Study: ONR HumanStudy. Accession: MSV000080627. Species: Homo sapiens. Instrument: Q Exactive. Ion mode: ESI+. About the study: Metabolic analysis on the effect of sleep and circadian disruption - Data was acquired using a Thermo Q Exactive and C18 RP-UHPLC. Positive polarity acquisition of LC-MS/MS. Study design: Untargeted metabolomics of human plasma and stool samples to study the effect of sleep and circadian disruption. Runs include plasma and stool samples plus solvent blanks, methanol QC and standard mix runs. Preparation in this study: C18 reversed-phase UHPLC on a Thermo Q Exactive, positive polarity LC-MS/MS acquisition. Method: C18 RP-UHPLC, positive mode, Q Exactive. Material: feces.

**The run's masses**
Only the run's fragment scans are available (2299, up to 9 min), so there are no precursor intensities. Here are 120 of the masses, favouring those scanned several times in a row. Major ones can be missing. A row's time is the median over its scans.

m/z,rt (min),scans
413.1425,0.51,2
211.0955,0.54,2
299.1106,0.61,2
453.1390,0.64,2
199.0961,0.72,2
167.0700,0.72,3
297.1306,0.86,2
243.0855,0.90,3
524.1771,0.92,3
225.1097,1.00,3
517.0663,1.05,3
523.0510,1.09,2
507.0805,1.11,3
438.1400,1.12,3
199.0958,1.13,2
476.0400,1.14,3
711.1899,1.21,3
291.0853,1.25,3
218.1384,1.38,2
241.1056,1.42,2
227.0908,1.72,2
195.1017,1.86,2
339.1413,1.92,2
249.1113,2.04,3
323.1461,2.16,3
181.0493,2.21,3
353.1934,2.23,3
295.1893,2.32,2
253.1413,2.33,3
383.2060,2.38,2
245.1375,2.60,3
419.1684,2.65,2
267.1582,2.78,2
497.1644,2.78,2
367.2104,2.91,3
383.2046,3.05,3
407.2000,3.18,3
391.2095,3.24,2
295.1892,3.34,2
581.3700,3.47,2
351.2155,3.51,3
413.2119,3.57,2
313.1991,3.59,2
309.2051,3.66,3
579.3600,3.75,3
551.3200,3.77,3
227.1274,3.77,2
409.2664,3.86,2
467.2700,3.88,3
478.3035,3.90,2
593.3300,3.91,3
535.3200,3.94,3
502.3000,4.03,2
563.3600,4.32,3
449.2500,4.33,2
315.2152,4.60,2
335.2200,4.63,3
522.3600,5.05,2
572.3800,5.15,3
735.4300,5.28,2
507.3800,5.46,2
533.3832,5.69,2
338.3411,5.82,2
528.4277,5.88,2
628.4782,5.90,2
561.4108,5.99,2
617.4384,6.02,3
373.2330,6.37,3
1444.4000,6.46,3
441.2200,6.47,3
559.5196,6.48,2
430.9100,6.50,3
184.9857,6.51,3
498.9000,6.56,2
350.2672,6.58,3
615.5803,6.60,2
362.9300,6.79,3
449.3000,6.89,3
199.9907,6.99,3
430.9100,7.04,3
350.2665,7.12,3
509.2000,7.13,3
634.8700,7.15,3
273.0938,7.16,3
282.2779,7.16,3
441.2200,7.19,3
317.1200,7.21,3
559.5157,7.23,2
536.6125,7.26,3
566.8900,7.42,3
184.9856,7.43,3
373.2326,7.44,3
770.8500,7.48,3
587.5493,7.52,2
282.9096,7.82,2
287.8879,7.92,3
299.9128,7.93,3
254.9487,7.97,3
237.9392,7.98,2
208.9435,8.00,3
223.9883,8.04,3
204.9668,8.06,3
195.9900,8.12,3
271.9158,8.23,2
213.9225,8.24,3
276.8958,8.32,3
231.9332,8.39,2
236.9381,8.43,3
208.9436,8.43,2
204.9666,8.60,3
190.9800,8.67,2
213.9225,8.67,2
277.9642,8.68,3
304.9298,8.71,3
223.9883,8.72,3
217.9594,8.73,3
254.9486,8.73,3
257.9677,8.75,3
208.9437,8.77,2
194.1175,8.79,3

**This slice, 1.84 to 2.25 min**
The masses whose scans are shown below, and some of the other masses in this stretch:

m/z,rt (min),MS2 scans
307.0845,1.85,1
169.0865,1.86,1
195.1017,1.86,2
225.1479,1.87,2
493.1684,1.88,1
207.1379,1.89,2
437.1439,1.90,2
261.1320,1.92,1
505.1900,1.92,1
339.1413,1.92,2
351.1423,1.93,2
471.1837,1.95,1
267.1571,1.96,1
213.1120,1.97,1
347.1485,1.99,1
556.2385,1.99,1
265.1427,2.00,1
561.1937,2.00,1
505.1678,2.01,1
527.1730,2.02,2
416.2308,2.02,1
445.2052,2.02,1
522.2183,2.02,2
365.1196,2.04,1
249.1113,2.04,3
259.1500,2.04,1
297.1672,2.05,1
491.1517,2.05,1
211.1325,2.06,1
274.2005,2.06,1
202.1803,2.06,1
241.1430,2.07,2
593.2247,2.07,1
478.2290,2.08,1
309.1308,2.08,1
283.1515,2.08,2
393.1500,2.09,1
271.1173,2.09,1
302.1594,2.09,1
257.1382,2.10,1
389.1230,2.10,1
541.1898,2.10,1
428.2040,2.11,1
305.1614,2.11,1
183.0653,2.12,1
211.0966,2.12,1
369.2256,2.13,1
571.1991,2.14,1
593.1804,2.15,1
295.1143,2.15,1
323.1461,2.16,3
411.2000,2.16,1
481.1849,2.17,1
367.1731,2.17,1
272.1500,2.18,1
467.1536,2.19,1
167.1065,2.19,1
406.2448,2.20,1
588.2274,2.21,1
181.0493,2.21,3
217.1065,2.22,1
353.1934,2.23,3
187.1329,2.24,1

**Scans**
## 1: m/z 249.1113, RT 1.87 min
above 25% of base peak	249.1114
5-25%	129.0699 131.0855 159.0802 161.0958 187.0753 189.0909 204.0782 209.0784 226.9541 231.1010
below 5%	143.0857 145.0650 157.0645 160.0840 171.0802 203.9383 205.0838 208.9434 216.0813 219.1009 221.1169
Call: Composition C14H17O4+; not identified further.
Fragment ions:
129.0699 C10H9+
131.0855 C10H11+
143.0857 C11H11+
145.0650 C10H9O+
157.0645 C11H9O+ (loss of C3H8O3)
159.0802 C11H11O+ (loss of C3H6O3)
161.0958 C11H13O+ (loss of C3H4O3)
171.0802 C12H11O+ (loss of C2H6O3)
187.0753 C12H11O2+ (loss of C2H6O2)
189.0909 C12H13O2+ (loss of C2H4O2)
204.0782 C12H12O3+•
219.1009 C13H15O3+ (loss of CH2O)
221.1169 C13H17O3+ (loss of CO)
231.1010 C14H15O3+ (loss of H2O)
249.1114 precursor

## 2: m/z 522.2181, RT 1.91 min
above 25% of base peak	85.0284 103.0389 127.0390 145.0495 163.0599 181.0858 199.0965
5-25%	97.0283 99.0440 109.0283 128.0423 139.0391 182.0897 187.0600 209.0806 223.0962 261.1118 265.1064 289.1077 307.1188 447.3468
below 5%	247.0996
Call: Ion C22H36NO13+, likely [M+NH4]+ of C22H32O13; structure open.
Fragment ions:
85.0284 C4H5O2+
97.0283 C5H5O2+
99.0440 C5H7O2+
103.0389 C4H7O3+
109.0283 C6H5O2+
127.0390 C6H7O3+
139.0391 C7H7O3+
145.0495 C6H9O4+
163.0599 C6H11O5+
181.0858 C10H13O3+
187.0600 C8H11O5+
199.0965 C10H15O4+
209.0806 C11H13O4+
223.0962 C12H15O4+
261.1118 C15H17O4+
265.1064 C14H17O5+

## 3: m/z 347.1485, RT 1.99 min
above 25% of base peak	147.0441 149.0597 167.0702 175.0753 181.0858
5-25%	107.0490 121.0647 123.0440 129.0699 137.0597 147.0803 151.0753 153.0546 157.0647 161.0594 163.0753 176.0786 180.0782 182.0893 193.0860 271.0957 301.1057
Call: Composition C19H23O6+; not identified further.
Fragment ions:
107.0490 C7H7O+
121.0647 C8H9O+
123.0440 C7H7O2+
129.0699 C10H9+
137.0597 C8H9O2+
147.0441 C9H7O2+
147.0803 C10H11O+
149.0597 C9H9O2+
151.0753 C9H11O2+
153.0546 C8H9O3+
157.0647 C11H9O+
161.0594 C10H9O2+
163.0753 C10H11O2+
167.0702 C9H11O3+
175.0753 C11H11O2+
180.0782 C10H12O3+•
181.0858 C10H13O3+
193.0860 C11H13O3+
271.0957 C16H15O4+ (loss of C3H8O2)
301.1057 C17H17O5+ (loss of C2H6O)

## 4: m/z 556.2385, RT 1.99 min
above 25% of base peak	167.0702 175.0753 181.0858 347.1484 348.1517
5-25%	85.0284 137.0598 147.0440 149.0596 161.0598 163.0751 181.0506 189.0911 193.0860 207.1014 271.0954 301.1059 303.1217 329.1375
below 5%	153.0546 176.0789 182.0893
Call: Ion C26H38NO12+, likely [M+NH4]+ of C26H34O12; structure open. Class: 2-arylbenzofuran flavonoids.
Fragment ions:
85.0284 C4H5O2+
137.0598 C8H9O2+
147.0440 C9H7O2+
149.0596 C9H9O2+
153.0546 C8H9O3+
161.0598 C10H9O2+
163.0751 C10H11O2+
167.0702 C9H11O3+
175.0753 C11H11O2+
181.0506 C9H9O4+
181.0858 C10H13O3+
189.0911 C12H13O2+
193.0860 C11H13O3+
207.1014 C12H15O3+
271.0954 C16H15O4+
301.1059 C17H17O5+
303.1217 C17H19O5+
329.1375 C19H21O5+
347.1484 C19H23O6+

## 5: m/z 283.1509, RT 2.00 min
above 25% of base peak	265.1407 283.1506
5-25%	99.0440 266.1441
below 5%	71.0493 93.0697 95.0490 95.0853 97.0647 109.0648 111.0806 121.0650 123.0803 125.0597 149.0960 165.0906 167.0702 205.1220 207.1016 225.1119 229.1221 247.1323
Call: Ion C13H24NaO5+, likely [M+Na]+ of C13H24O5; structure open.
Fragment ions:
71.0493 C4H7O+
93.0697 C7H9+
95.0490 C6H7O+
95.0853 C7H11+
97.0647 C6H9O+
99.0440 C5H7O2+
109.0648 C7H9O+
111.0806 C7H11O+
121.0650 C8H9O+
125.0597 C7H9O2+
165.0906 C10H13O2+
205.1220 C13H17O2+
265.1407 C13H22NaO4+ (loss of H2O)
283.1506 precursor

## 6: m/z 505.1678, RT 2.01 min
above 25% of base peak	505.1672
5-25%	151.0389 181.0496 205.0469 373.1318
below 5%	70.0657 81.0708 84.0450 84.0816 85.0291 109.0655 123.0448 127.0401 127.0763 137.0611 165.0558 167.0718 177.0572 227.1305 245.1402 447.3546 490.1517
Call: By mass alone: 127.0763 C7H11O2+, 123.0448 C7H7O2+, 109.0655 C7H9O+, 85.0291 C4H5O2+, 84.0816 C5H10N+, 84.0450 C4H6NO+, 81.0708 C6H9+, 70.0657 C4H8N+.

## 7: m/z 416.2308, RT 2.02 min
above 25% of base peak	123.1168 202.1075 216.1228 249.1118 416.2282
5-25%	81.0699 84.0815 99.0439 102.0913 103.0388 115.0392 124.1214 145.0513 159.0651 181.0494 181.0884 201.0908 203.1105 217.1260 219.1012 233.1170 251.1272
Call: Best ion formula, uncertain: C20H34NO8+. This scan alone may not settle the call.
Fragment ions:
81.0699 C6H9+
84.0815 C5H10N+
99.0439 C5H7O2+
102.0913 C5H12NO+
103.0388 C4H7O3+
115.0392 C5H7O3+
123.1168 C9H15+
145.0513 C9H7NO+•
159.0651 C7H11O4+
181.0494 C9H9O4+
201.0908 C13H13O2+
202.1075 C9H16NO4+
216.1228 C10H18NO4+
219.1012 C13H15O3+
251.1272 C14H19O4+
416.2282 precursor

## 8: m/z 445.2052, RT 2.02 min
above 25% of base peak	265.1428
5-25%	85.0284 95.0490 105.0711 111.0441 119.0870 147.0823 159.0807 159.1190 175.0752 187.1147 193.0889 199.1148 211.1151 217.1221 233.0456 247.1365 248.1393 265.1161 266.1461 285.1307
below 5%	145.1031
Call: Neutral losses: C6H12O6 to 265.1428. By mass alone: 85.0284 C4H5O2+.

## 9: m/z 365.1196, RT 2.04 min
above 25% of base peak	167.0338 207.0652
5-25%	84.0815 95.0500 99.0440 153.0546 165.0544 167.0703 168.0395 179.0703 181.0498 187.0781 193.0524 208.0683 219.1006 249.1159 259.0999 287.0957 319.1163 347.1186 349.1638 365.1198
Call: Best ion formula, uncertain: C18H21O8+.
Fragment ions:
95.0500 C6H7O+
99.0440 C5H7O2+
153.0546 C8H9O3+
165.0544 C9H9O3+
167.0338 C8H7O4+
167.0703 C9H11O3+
179.0703 C10H11O3+
181.0498 C9H9O4+
207.0652 C11H11O4+
219.1006 C13H15O3+
319.1163 C17H19O6+ (loss of CH2O2)
365.1198 precursor

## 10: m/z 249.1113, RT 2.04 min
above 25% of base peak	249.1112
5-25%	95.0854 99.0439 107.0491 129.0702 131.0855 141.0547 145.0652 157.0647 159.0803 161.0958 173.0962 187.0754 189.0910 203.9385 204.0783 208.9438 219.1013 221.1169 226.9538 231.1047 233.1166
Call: Composition C14H17O4+; not identified further.
Fragment ions:
95.0854 C7H11+
99.0439 C5H7O2+
107.0491 C7H7O+
129.0702 C10H9+
131.0855 C10H11+
141.0547 C7H9O3+
145.0652 C10H9O+
157.0647 C11H9O+ (loss of C3H8O3)
159.0803 C11H11O+ (loss of C3H6O3)
161.0958 C11H13O+ (loss of C3H4O3)
173.0962 C12H13O+ (loss of C2H4O3)
187.0754 C12H11O2+ (loss of C2H6O2)
189.0910 C12H13O2+ (loss of C2H4O2)
204.0783 C12H12O3+•
219.1013 C13H15O3+ (loss of CH2O)
221.1169 C13H17O3+ (loss of CO)
249.1112 precursor

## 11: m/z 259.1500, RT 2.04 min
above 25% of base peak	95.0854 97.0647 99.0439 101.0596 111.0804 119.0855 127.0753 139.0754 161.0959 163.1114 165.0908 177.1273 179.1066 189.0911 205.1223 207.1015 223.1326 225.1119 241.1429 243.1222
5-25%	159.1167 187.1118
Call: By mass alone: 159.1167 C12H15+, 119.0855 C9H11+, 95.0854 C7H11+.

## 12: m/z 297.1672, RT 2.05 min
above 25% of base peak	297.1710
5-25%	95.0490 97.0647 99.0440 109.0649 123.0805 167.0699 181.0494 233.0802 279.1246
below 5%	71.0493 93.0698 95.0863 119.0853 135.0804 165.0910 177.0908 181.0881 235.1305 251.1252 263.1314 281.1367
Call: Neutral losses: C2H6O to 251.1252. By mass alone: 119.0853 C9H11+, 95.0863 C7H11+, 93.0698 C7H9+.

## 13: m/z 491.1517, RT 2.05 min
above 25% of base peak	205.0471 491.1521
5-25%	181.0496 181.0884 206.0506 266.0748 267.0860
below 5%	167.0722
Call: Best ion formula, uncertain: C22H28NaO11+.
Fragment ions:
181.0496 C9H9O4+
205.0471 C9H10NaO4+
266.0748 C11H15NaO6+•
267.0860 C13H15O6+
491.1521 precursor

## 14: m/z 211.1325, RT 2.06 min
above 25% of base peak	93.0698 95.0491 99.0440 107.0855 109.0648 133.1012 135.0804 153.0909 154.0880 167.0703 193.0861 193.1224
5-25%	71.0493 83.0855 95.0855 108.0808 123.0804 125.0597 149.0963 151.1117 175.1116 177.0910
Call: Ion C12H19O3+, likely [M+H]+ of C12H18O3; structure open.
Fragment ions:
71.0493 C4H7O+
83.0855 C6H11+
93.0698 C7H9+
95.0491 C6H7O+
95.0855 C7H11+
99.0440 C5H7O2+
107.0855 C8H11+
109.0648 C7H9O+
125.0597 C7H9O2+ (loss of C5H10O)
151.1117 C10H15O+ (loss of C2H4O2)
167.0703 C9H11O3+ (loss of C3H8)
175.1116 C12H15O+ (loss of 2 H2O)
177.0910 C11H13O2+
193.1224 C12H17O2+ (loss of H2O)

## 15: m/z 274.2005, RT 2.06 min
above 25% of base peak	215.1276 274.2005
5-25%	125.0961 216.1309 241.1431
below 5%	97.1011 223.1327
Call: Ion C14H28NO4+, likely [M]+ of C14H28NO4; structure open.
Chance of each structure for C14H28NO4 [M]+:
2-(8-carboxyoctanoyloxy)ethyl-trimethylazanium, C[N+](C)(C)CCOC(=O)CCCCCCCC(=O)O (in silico): 0.11
not listed: 0.89
Fragment ions:
97.1011 C7H13+
215.1276 C11H19O4+ (loss of C3H9N)
274.2005 precursor

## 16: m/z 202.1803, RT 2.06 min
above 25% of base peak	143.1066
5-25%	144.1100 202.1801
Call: [M]+ of C11H24NO2; best candidate, uncertain: Hexanoylcholine, CCCCCC(=O)OCC[N+](C)(C)C. Class: Organonitrogen compounds.
Chance of each structure for C11H24NO2 [M]+:
Hexanoylcholine, CCCCCC(=O)OCC[N+](C)(C)C: 0.51
not listed: 0.49
Fragment ions:
143.1066 C8H15O2+ (loss of C3H9N)
202.1801 precursor

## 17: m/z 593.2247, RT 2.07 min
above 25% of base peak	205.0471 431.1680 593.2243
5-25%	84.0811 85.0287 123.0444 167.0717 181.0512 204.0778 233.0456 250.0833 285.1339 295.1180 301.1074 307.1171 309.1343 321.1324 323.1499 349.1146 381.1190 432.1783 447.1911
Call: Best ion formula, uncertain: C27H38NaO13+. This scan alone may not settle the call.
Fragment ions:
85.0287 C4H5O2+
123.0444 C7H7O2+
204.0778 C12H12O3+•
205.0471 C9H10NaO4+
233.0456 C12H9O5+
285.1339 C14H21O6+
295.1180 C15H19O6+
301.1074 C17H17O5+
309.1343 C16H21O6+
323.1499 C17H23O6+
349.1146 C14H21O10+
381.1190 C18H21O9+
431.1680 C21H28NaO8+
593.2243 precursor

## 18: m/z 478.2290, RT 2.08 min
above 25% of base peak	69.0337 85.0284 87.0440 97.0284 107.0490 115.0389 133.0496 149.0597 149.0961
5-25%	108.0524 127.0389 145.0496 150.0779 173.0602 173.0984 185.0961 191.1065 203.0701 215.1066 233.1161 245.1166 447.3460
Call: [M+NH4]+ of C21H32O11; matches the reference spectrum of CC(CCc1ccc(O)cc1)OC1OC(COC2OCC(O)(CO)C2O)C(O)C(O)C1O. A positional isomer or stereoisomer could give the same spectrum. Class: Lipids and lipid-like molecules / Fatty Acyls.
Fragment ions:
69.0337 C4H5O+
85.0284 C4H5O2+
87.0440 C4H7O2+
97.0284 C5H5O2+
107.0490 C7H7O+
115.0389 C5H7O3+
127.0389 C6H7O3+
133.0496 C5H9O4+
145.0496 C6H9O4+
149.0597 C9H9O2+
173.0602 C11H9O2+
185.0961 C13H13O+
191.1065 C12H15O2+
203.0701 C12H11O3+
215.1066 C14H15O2+
233.1161 C14H17O3+
245.1166 C15H17O3+

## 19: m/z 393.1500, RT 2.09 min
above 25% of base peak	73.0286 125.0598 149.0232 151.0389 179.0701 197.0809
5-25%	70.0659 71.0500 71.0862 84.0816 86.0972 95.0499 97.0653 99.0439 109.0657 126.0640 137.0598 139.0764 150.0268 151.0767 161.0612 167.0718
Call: Possibly a dimer of the ion at 197.0809. Tentative formulas, best first: C15H25N2O10+ 0.56. Top candidate: [M+H]+ of C15H24N2O10. Under C15H25N2O10+: peaks explained: 197.0809 C10H13O4+, 179.0701 C10H11O3+, 151.0389 C8H7O3+, 149.0232 C8H5O3+, 139.0764 C8H11O2+, 137.0598 C8H9O2+, 125.0598 C7H9O2+, 109.0657 C7H9O+, 99.0439 C5H7O2+, 97.0653 C6H9O+, 95.0499 C6H7O+, 86.0972 C5H12N+, 84.0816 C5H10N+, 73.0286 C3H5O2+, 71.0862 C5H11+, 71.0500 C4H7O+, 70.0659 C4H8N+.

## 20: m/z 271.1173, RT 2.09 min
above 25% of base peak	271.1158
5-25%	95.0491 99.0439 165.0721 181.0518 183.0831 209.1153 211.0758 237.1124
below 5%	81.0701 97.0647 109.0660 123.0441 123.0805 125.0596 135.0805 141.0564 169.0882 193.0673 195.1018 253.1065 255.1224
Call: Best ion formula, uncertain: C11H20NaO6+. This ion alone may not settle the call.

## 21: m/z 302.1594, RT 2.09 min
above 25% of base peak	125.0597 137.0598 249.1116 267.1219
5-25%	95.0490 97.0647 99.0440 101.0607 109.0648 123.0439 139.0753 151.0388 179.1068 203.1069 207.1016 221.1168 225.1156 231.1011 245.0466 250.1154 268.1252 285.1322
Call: Ion C14H24NO6+, likely [M+NH4]+ of C14H20O6; structure open.
Fragment ions:
95.0490 C6H7O+
97.0647 C6H9O+
99.0440 C5H7O2+
101.0607 C5H9O2+
109.0648 C7H9O+
123.0439 C7H7O2+
125.0597 C7H9O2+
137.0598 C8H9O2+
139.0753 C8H11O2+
151.0388 C8H7O3+
179.1068 C11H15O2+
203.1069 C13H15O2+
207.1016 C12H15O3+
221.1168 C13H17O3+
231.1011 C14H15O3+
249.1116 C14H17O4+ (loss of 2 H2O + NH3)
267.1219 C14H19O5+ (loss of H2O + NH3)
285.1322 C14H21O6+ (loss of NH3)

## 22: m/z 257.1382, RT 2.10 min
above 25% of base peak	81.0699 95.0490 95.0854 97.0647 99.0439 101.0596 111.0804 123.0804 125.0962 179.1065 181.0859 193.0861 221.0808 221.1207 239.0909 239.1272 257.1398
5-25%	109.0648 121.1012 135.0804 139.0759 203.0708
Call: Neutral losses: H2O to 239.1272, C6H10O4 to 111.0804, C6H10O5 to 95.0854. Tentative formulas, best first: C13H21O5+ 0.80. Top candidate: [M+H]+ of C13H20O5. Under C13H21O5+: fragment formulas: 239.1272 C13H19O4+, 193.0861 C11H13O3+, 181.0859 C10H13O3+, 179.1065 C11H15O2+, 139.0759 C8H11O2+, 111.0804 C7H11O+, 109.0648 C7H9O+, 101.0596 C5H9O2+, 99.0439 C5H7O2+, 97.0647 C6H9O+, 95.0854 C7H11+, 95.0490 C6H7O+, 81.0699 C6H9+.

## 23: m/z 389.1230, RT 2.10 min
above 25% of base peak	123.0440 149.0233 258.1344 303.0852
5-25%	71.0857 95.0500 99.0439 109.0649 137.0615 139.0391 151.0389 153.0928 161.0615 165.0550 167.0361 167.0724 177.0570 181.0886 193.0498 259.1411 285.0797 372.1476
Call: By mass alone: 95.0500 C6H7O+, 71.0857 C5H11+.

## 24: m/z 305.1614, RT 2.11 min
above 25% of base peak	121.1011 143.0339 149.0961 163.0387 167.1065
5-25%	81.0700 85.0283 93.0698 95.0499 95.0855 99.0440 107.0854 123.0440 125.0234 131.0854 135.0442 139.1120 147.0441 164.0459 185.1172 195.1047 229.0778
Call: By mass alone: 131.0854 C10H11+, 107.0854 C8H11+, 95.0855 C7H11+, 95.0499 C6H7O+, 93.0698 C7H9+, 85.0283 C4H5O2+, 81.0700 C6H9+.

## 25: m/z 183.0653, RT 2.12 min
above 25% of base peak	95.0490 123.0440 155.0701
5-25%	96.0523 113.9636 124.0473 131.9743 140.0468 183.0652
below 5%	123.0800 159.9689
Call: Neutral formula C9H10O4 ([M+H]+); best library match Syringaldehyde, SMILES COc1cc(C=O)cc(OC)c1O. Class: Benzenoids / Phenols.
Fragment ions:
95.0490 C6H7O+ (loss of C3H4O3)
123.0440 C7H7O2+ (loss of C2H4O2)
140.0468 C7H8O3+•
155.0701 C8H11O3+ (loss of CO)
183.0652 precursor

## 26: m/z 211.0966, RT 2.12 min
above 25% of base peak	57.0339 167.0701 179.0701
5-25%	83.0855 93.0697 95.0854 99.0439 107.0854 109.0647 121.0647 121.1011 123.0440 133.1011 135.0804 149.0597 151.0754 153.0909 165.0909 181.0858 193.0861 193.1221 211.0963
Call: Composition C11H15O4+; not identified further.
Fragment ions:
57.0339 C3H5O+
83.0855 C6H11+
93.0697 C7H9+
95.0854 C7H11+
99.0439 C5H7O2+
107.0854 C8H11+
109.0647 C7H9O+
121.0647 C8H9O+ (loss of C3H6O3)
123.0440 C7H7O2+ (loss of C4H8O2)
149.0597 C9H9O2+ (loss of C2H6O2)
151.0754 C9H11O2+ (loss of C2H4O2)
165.0909 C10H13O2+ (loss of CH2O2)
167.0701 C9H11O3+ (loss of C2H4O)
179.0701 C10H11O3+ (loss of CH4O)
181.0858 C10H13O3+ (loss of CH2O)
193.0861 C11H13O3+ (loss of H2O)
211.0963 precursor

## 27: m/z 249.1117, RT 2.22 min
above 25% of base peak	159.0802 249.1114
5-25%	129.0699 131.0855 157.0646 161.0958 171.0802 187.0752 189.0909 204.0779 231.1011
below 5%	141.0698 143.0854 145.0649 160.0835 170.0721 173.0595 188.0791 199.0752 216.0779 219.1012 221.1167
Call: Composition C14H17O4+; not identified further.
Fragment ions:
129.0699 C10H9+
131.0855 C10H11+
141.0698 C11H9+
143.0854 C11H11+
145.0649 C10H9O+
157.0646 C11H9O+ (loss of C3H8O3)
159.0802 C11H11O+ (loss of C3H6O3)
161.0958 C11H13O+ (loss of C3H4O3)
170.0721 C12H10O+•
171.0802 C12H11O+ (loss of C2H6O3)
173.0595 C11H9O2+ (loss of C3H8O2)
187.0752 C12H11O2+ (loss of C2H6O2)
189.0909 C12H13O2+ (loss of C2H4O2)
199.0752 C13H11O2+
204.0779 C12H12O3+•
216.0779 C13H12O3+•
219.1012 C13H15O3+ (loss of CH2O)
221.1167 C13H17O3+ (loss of CO)
231.1011 C14H15O3+ (loss of H2O)
249.1114 precursor

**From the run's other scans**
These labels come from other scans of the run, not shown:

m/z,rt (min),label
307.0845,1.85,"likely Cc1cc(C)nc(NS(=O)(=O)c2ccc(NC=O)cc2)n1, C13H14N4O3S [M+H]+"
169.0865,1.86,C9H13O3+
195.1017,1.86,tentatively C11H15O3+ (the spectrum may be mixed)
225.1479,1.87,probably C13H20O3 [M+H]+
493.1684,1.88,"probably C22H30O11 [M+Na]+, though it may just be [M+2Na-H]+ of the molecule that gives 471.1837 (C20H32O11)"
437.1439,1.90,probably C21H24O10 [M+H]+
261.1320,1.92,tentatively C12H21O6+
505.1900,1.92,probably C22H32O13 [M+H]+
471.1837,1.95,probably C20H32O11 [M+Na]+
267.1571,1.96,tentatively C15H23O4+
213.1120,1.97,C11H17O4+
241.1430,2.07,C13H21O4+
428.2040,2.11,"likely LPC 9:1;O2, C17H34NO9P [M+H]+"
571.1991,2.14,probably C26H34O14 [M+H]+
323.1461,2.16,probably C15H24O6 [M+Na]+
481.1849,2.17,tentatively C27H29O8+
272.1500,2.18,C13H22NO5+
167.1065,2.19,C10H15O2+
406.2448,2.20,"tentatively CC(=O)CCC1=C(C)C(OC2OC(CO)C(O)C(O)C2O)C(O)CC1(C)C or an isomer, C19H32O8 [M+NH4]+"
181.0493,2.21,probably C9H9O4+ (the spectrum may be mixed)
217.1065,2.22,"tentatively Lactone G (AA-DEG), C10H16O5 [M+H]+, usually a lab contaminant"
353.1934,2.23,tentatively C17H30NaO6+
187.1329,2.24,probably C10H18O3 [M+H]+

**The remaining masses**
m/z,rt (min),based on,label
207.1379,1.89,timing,probably [M+H-H2O]+ of the molecule that gives 225.1479 (C13H20O3)
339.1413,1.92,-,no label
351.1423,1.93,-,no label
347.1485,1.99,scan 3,C19H23O6+
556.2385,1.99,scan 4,probably C26H34O12 [M+NH4]+
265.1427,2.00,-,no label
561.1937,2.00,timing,probably [M+Na]+ of the molecule that gives 556.2385 (C26H34O12)
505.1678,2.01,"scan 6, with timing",probably [M+2Na-H]+ of the molecule that gives 478.2290 (C21H32O11)
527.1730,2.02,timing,probably [M+Na]+ of the molecule that gives 522.2183 (C22H32O13)
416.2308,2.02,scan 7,tentatively C20H34NO8+
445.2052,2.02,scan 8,no label
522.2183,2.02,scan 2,probably C22H32O13 [M+NH4]+
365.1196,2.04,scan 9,tentatively C18H21O8+
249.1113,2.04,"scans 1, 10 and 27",C14H17O4+
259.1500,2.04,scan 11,no label
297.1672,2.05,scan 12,no label
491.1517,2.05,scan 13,tentatively C22H28NaO11+
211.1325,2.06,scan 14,probably C12H18O3 [M+H]+
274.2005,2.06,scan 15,probably C14H28NO4 [M]+
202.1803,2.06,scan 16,"tentatively Hexanoylcholine, C11H24NO2 [M]+"
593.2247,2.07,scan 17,tentatively C27H38NaO13+
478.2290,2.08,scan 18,"putatively CC(CCc1ccc(O)cc1)OC1OC(COC2OCC(O)(CO)C2O)C(O)C(O)C1O or an isomer, C21H32O11 [M+NH4]+"
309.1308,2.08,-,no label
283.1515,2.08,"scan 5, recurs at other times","probably C13H24O5 [M+Na]+ (perhaps background, or a peak's tail)"
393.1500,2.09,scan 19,no label
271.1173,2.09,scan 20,tentatively C11H20NaO6+
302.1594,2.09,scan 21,probably C14H20O6 [M+NH4]+
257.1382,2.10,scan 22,no label
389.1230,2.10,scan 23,no label
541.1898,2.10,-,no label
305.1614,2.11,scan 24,no label
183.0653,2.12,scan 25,"putatively Syringaldehyde, C9H10O4 [M+H]+"
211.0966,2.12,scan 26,C11H15O4+
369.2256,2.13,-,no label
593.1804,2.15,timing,probably [M+Na]+ of the molecule that gives 571.1991 (C26H34O14)
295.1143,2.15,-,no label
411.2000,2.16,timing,probably [M+Na]+ of the molecule that gives 406.2448 (C19H32O8)
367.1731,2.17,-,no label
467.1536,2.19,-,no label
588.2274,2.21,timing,probably [M+NH4]+ of the molecule that gives 571.1991 (C26H34O14)

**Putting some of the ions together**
- At 1.87 min, 2 masses probably come from one molecule, C13H20O3: 225.1479 [M+H]+ and 207.1379 [M+H-H2O]+.
- At 1.99 min, 2 masses probably come from one molecule, C26H34O12: 556.2385 [M+NH4]+ and 561.1937 [M+Na]+.
- At 2.02 min, 2 masses probably come from one molecule, C22H32O13: 522.2183 [M+NH4]+ and 527.1730 [M+Na]+.
- At 2.08 min, 2 masses probably come from one molecule, putatively CC(CCc1ccc(O)cc1)OC1OC(COC2OCC(O)(CO)C2O)C(O)C(O)C1O or an isomer (C21H32O11): 478.2290 [M+NH4]+ and 505.1678 [M+2Na-H]+.
- At 2.14 min, 3 masses probably come from one molecule, C26H34O14: 571.1991 [M+H]+, 593.1804 [M+Na]+ and 588.2274 [M+NH4]+.
- At 2.20 min, 2 masses probably come from one molecule, tentatively CC(=O)CCC1=C(C)C(OC2OC(CO)C(O)C(O)C2O)C(O)CC1(C)C or an isomer (C19H32O8): 406.2448 [M+NH4]+ and 411.2000 [M+Na]+.